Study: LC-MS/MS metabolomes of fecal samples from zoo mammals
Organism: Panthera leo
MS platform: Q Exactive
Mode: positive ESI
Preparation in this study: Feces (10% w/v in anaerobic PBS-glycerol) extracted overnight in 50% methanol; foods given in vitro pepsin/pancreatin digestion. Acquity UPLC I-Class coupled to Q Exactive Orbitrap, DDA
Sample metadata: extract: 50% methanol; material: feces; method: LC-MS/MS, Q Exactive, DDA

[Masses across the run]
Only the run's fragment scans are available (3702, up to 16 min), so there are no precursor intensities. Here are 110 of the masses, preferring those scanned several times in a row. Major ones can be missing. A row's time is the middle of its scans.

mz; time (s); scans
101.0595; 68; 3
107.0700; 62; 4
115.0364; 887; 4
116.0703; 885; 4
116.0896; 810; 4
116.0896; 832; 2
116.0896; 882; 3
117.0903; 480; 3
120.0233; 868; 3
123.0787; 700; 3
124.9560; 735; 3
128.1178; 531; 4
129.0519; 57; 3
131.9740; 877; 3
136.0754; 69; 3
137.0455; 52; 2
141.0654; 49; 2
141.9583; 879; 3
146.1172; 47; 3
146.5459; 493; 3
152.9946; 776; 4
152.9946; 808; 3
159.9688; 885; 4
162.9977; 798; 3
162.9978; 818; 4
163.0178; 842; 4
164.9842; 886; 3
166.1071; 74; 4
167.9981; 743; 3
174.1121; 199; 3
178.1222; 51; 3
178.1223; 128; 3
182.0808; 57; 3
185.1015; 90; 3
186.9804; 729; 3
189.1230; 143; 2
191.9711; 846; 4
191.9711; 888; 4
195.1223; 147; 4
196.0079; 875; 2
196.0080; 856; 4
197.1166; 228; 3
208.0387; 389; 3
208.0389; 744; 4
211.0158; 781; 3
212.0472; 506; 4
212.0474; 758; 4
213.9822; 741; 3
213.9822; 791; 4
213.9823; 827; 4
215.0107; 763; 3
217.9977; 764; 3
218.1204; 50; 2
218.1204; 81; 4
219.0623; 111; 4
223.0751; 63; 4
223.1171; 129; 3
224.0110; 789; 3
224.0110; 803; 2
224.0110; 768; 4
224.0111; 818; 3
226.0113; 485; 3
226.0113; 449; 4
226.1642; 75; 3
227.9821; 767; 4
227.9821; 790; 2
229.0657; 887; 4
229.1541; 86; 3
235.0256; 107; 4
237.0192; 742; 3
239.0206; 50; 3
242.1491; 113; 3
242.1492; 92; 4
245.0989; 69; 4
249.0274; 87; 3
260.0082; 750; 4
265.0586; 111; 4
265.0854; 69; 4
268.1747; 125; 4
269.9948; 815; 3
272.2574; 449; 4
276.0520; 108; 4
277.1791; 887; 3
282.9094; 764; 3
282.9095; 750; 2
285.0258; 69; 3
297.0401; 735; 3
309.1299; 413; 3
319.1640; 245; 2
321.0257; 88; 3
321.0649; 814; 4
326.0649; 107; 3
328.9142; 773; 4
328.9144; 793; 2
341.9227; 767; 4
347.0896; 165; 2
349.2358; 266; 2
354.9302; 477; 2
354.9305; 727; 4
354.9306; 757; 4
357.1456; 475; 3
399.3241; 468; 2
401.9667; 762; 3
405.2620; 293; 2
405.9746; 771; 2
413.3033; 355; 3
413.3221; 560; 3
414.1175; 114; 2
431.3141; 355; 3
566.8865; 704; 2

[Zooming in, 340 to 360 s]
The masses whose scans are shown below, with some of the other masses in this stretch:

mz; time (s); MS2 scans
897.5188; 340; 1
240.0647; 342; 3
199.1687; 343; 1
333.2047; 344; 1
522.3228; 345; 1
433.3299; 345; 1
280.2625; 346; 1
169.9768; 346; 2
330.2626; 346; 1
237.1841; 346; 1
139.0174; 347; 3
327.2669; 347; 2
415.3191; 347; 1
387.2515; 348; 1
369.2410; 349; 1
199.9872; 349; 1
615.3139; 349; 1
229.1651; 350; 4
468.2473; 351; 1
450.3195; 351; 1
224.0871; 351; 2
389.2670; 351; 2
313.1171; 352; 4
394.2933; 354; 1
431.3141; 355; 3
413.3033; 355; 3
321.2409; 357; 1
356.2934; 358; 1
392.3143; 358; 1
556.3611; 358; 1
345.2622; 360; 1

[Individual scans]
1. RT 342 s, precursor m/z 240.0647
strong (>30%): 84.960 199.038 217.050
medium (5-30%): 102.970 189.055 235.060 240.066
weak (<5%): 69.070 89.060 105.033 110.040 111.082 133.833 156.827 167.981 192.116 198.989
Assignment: Reads as calcium adduct ion (CaC8H14N3O3+). Confidence 0.84.

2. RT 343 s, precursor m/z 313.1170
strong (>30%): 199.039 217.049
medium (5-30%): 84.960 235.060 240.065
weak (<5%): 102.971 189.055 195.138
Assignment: Candidate ion formulas, none certain: C17H17N2O4+, score 0.83. Top candidate: [M+H]+ of C17H16N2O4. Under C17H17N2O4+: fragment formulas: 240.065 C14H10NO3+, 217.049 C12H9O4+, 199.039 C12H7O3+.

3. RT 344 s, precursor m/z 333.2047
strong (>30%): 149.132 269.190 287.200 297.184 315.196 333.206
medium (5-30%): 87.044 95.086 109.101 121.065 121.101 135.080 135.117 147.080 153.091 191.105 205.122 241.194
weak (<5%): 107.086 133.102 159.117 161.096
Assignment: Level 3: related to the [M+H]+ ion of Steviol, C=C1CC23CCC4C(C)(C(=O)O)CCCC4(C)C2CCC1(O)C3, with +O -H2 (+13.9793 Da). Ion C20H29O4+, neutral C20H28O4. Probably CH2 oxidized to a carbonyl; the site is not known. The scaffold is a hypothesis.
Fragment ions:
  95.086 = C7H11+
  107.086 = C8H11+
  109.101 = C8H13+
  121.065 = C8H9O+
  121.101 = C9H13+
  133.102 = C10H13+
  135.080 = C9H11O+
  135.117 = C10H15+
  147.080 = C10H11O+
  149.132 = C11H17+
  153.091 = C9H13O2+
  159.117 = C12H15+
  161.096 = C11H13O+
  205.122 = C13H17O2+
  241.194 = C18H25+
  269.190 = C19H25O+
  287.200 = C19H27O2+
  297.184 = C20H25O2+
  315.196 = C20H27O3+
  333.206 = precursor

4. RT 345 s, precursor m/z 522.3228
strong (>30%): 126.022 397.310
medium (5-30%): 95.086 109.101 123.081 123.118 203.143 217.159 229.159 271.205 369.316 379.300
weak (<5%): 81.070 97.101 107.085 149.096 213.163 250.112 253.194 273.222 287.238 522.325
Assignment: Likely formula C29H47NO5S ([M+H]+, ion C29H48NO5S+). Confidence 0.89.
Fragment ions:
  95.086 = C7H11+
  107.085 = C8H11+
  109.101 = C8H13+
  123.081 = C8H11O+
  123.118 = C9H15+
  126.022 = C2H8NO3S+
  203.143 = C14H19O+
  217.159 = C15H21O+
  229.159 = C16H21O+
  271.205 = C19H27O+
  369.316 = C26H41O+
  379.300 = C27H39O+
  397.310 = C27H41O2+
  522.325 = precursor

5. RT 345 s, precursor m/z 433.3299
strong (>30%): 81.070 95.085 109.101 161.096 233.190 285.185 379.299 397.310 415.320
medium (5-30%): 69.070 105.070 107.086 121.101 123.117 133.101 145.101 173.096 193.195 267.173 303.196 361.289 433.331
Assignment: Composition C27H45O4+; not identified further. Confidence 0.99.
Fragment ions:
  69.070 = C5H9+
  81.070 = C6H9+
  95.085 = C7H11+
  105.070 = C8H9+
  107.086 = C8H11+
  109.101 = C8H13+
  121.101 = C9H13+
  123.117 = C9H15+
  133.101 = C10H13+
  145.101 = C11H13+
  161.096 = C11H13O+
  173.096 = C12H13O+
  193.195 = C14H25+
  233.190 = C16H25O+
  303.196 = C19H27O3+
  361.289 = C27H37+
  379.299 = C27H39O+
  397.310 = C27H41O2+
  415.320 = C27H43O3+
  433.331 = precursor

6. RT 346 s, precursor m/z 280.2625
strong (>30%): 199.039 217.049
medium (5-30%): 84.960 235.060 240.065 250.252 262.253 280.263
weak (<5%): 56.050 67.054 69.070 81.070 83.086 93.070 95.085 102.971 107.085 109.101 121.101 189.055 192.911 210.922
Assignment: Composition C18H34NO+; not identified further. This scan alone may not settle the call. Much of the strong signal is not assigned to this ion.

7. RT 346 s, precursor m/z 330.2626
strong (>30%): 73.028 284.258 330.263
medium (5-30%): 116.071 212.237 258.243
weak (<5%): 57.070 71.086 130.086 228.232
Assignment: Composition C18H36NO4+; not identified further. Confidence 0.96.
Fragment ions:
  57.070 = C4H9+
  73.028 = C3H5O2+
  116.071 = C5H10NO2+
  212.237 = C14H30N+
  258.243 = C15H32NO2+
  284.258 = C17H34NO2+
  330.263 = precursor

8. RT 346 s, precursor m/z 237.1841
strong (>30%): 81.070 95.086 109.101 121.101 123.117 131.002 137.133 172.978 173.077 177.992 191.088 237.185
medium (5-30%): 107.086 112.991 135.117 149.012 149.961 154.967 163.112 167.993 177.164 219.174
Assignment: Composition C15H25O2+; not identified further. Confidence 1.00.
Fragment ions:
  81.070 = C6H9+
  95.086 = C7H11+
  107.086 = C8H11+
  109.101 = C8H13+
  121.101 = C9H13+
  123.117 = C9H15+
  135.117 = C10H15+
  137.133 = C10H17+
  163.112 = C11H15O+
  177.164 = C13H21+
  219.174 = C15H23O+
  237.185 = precursor

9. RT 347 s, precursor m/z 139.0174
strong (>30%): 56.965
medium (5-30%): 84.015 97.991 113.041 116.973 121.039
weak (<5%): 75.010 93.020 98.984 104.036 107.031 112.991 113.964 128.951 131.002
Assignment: Reads as calcium adduct ion (CaC4H7N2O+). Confidence 0.92.

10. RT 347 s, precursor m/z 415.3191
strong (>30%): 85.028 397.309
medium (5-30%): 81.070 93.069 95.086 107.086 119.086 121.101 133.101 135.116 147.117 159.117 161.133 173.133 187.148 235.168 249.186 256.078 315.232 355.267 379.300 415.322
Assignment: Composition C27H43O3+; not identified further. Confidence 0.98. Class: Steroids and steroid derivatives.
Fragment ions:
  81.070 = C6H9+
  85.028 = C4H5O2+
  93.069 = C7H9+
  95.086 = C7H11+
  107.086 = C8H11+
  119.086 = C9H11+
  121.101 = C9H13+
  133.101 = C10H13+
  135.116 = C10H15+
  147.117 = C11H15+
  159.117 = C12H15+
  161.133 = C12H17+
  173.133 = C13H17+
  187.148 = C14H19+
  235.168 = C15H23O2+
  249.186 = C16H25O2+
  315.232 = C21H31O2+
  379.300 = C27H39O+
  397.309 = C27H41O2+
  415.322 = precursor

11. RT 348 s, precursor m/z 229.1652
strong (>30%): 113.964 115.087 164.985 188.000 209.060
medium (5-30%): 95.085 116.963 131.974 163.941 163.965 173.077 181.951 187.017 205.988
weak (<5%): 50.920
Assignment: Composition C10H21N4O2+; not identified further. This scan alone may not settle the call. Much of the strong signal is not assigned to this ion.

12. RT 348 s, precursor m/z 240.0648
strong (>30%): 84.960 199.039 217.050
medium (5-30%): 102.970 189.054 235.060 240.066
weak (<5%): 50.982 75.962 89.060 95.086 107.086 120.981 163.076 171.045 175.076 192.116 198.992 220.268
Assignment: Reads as calcium adduct ion (CaC8H14N3O3+). Confidence 0.84.

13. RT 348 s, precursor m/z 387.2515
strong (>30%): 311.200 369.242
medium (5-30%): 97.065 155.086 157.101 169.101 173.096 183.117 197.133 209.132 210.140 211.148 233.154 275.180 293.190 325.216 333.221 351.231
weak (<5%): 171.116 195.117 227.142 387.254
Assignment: Composition C24H35O4+; not identified further. Confidence 1.00. Class: Steroids and steroid derivatives.
Fragment ions:
  97.065 = C6H9O+
  155.086 = C12H11+
  157.101 = C12H13+
  169.101 = C13H13+
  171.116 = C13H15+
  173.096 = C12H13O+
  183.117 = C14H15+
  195.117 = C15H15+
  197.133 = C15H17+
  209.132 = C16H17+
  211.148 = C16H19+
  227.142 = C16H19O+
  233.154 = C15H21O2+
  275.180 = C21H23+
  293.190 = C21H25O+
  311.200 = C21H27O2+
  325.216 = C22H29O2+
  333.221 = C24H29O+
  351.231 = C24H31O2+
  369.242 = C24H33O3+
  387.254 = precursor

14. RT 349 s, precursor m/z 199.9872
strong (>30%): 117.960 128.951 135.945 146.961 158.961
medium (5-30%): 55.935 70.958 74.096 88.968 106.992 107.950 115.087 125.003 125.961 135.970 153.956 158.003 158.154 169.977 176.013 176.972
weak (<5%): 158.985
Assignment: Reads as inorganic or metal-containing ion. Confidence 0.80.

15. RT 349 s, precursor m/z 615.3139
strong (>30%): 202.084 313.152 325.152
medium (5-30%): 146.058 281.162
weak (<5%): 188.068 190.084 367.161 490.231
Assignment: Likely Urobilinogen, CCC1=C(C)C(Cc2[nH]c(Cc3[nH]c(CC4NC(=O)C(C)=C4CC)c(C)c3CCC(=O)O)c(CCC(=O)O)c2C)NC1=O (C33H44N4O6, [M+Na]+). Confidence 0.74.
Candidates for C33H44N4O6 [M+Na]+, with the chance of each:
  Urobilinogen, CCC1=C(C)C(Cc2[nH]c(Cc3[nH]c(CC4NC(=O)C(C)=C4CC)c(C)c3CCC(=O)O)c(CCC(=O)O)c2C)NC1=O 0.74
  CCC1=C(C)C(Cc2[nH]c(Cc3[nH]c(CC4NC(=O)C(CC)=C4C)c(C)c3CCC(=O)O)c(CCC(=O)O)c2C)NC1=O 0.08
  not listed 0.18
Fragment ions:
  146.058 = C7H9NNaO+
  202.084 = C10H13NNaO2+
  281.162 = C16H22N2NaO+
  313.152 = C16H22N2NaO3+
  325.152 = C17H22N2NaO3+

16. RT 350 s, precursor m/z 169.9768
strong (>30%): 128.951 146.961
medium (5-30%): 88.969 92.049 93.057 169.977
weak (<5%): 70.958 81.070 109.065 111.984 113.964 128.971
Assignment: Reads as inorganic or metal-containing ion. Confidence 0.80.

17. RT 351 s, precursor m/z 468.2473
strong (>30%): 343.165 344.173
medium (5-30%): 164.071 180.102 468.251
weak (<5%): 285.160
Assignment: Candidate ion formulas, none certain: C26H34N3O5+, score 0.69. Top candidate: [M+H]+ of C26H33N3O5. Under C26H34N3O5+: fragment formulas: 343.165 C19H23N2O4+, 180.102 C10H14NO2+, 164.071 C9H10NO2+.

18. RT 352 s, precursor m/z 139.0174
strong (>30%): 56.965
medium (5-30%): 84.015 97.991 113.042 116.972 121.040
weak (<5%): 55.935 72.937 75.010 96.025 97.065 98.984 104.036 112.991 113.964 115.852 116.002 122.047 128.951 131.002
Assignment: Reads as calcium adduct ion (CaC4H7N2O+). Confidence 0.92.

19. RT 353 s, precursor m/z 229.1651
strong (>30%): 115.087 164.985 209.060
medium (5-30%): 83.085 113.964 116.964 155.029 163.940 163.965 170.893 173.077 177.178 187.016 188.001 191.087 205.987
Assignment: Composition C10H21N4O2+; not identified further. This scan alone may not settle the call.

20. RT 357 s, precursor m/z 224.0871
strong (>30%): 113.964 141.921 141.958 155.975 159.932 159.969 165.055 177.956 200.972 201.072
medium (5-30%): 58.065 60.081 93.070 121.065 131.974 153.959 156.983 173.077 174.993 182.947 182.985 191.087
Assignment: By mass alone: 121.065 C8H9O+, 93.070 C7H9+, 58.065 C3H8N+.

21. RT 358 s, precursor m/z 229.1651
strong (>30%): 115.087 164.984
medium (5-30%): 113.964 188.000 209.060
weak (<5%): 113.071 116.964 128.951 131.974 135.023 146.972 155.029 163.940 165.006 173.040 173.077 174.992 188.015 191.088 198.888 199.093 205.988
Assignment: Composition C10H21N4O2+; not identified further. This scan alone may not settle the call. Confidence 0.97.
Fragment ions:
  115.087 = C5H11N2O+

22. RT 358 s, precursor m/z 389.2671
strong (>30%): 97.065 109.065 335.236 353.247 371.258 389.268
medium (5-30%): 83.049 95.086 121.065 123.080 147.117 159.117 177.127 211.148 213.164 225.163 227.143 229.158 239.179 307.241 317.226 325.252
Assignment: Tentatively 12beta-Hydroxy-3-oxochol-4-en-24-oic Acid, CC(CCC(=O)O)C1CCC2C3CCC4=CC(=O)CCC4(C)C3CC(O)C12C or a related isomer (C24H36O4, [M+H]+). Confidence 0.51. Class: Steroids and steroid derivatives.
Candidates for C24H36O4 [M+H]+, with the chance of each:
  12beta-Hydroxy-3-oxochol-4-en-24-oic Acid, CC(CCC(=O)O)C1CCC2C3CCC4=CC(=O)CCC4(C)C3CC(O)C12C 0.34
  6beta-Hydroxy-3-oxochol-4-en-24-oic Acid, CC(CCC(=O)O)C1CCC2C3CC(O)C4=CC(=O)CCC4(C)C3CCC12C 0.05
  not listed 0.61
Fragment ions:
  83.049 = C5H7O+
  95.086 = C7H11+
  97.065 = C6H9O+
  109.065 = C7H9O+
  121.065 = C8H9O+
  123.080 = C8H11O+
  147.117 = C11H15+
  159.117 = C12H15+
  177.127 = C12H17O+
  211.148 = C16H19+
  213.164 = C16H21+
  225.163 = C17H21+
  227.143 = C16H19O+
  229.158 = C16H21O+
  239.179 = C18H23+
  317.226 = C24H29+
  325.252 = C23H33O+
  335.236 = C24H31O+
  353.247 = C24H33O2+
  371.258 = C24H35O3+
  389.268 = precursor

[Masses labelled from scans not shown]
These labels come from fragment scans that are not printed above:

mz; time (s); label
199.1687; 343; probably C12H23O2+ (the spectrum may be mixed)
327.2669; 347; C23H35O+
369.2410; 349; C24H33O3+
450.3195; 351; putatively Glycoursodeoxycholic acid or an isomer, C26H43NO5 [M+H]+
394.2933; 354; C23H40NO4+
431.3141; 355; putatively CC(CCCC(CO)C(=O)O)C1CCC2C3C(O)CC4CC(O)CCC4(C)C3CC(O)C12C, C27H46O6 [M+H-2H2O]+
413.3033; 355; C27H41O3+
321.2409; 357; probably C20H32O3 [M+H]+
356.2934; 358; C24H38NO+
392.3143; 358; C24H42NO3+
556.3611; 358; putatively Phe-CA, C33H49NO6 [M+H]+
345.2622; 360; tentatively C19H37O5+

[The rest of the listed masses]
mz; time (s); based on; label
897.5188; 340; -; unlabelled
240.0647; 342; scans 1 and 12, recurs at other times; probably a calcium adduct ion (perhaps background, or a peak's tail)
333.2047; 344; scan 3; probably C20H28O4 [M+H]+
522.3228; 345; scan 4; probably C29H47NO5S [M+H]+
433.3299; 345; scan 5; C27H45O4+
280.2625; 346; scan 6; probably C18H34NO+ (the spectrum may be mixed)
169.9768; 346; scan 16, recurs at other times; probably an inorganic or metal-containing ion (perhaps background, or a peak's tail)
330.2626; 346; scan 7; C18H36NO4+
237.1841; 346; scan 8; C15H25O2+
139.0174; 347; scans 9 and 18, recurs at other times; probably a calcium adduct ion (perhaps background, or a peak's tail)
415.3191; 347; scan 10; C27H43O3+
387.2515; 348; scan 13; C24H35O4+
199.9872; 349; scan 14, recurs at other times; probably an inorganic or metal-containing ion (perhaps background, or a peak's tail)
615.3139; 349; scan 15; likely Urobilinogen, C33H44N4O6 [M+Na]+
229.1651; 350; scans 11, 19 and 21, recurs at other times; probably C10H21N4O2+ (the spectrum may be mixed) (perhaps background, or a peak's tail)
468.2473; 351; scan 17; unlabelled
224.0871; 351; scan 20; unlabelled
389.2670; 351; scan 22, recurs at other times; tentatively 12beta-Hydroxy-3-oxochol-4-en-24-oic Acid or an isomer, C24H36O4 [M+H]+ (perhaps background, or a peak's tail)
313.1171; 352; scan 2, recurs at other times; unlabelled (perhaps background, or a peak's tail)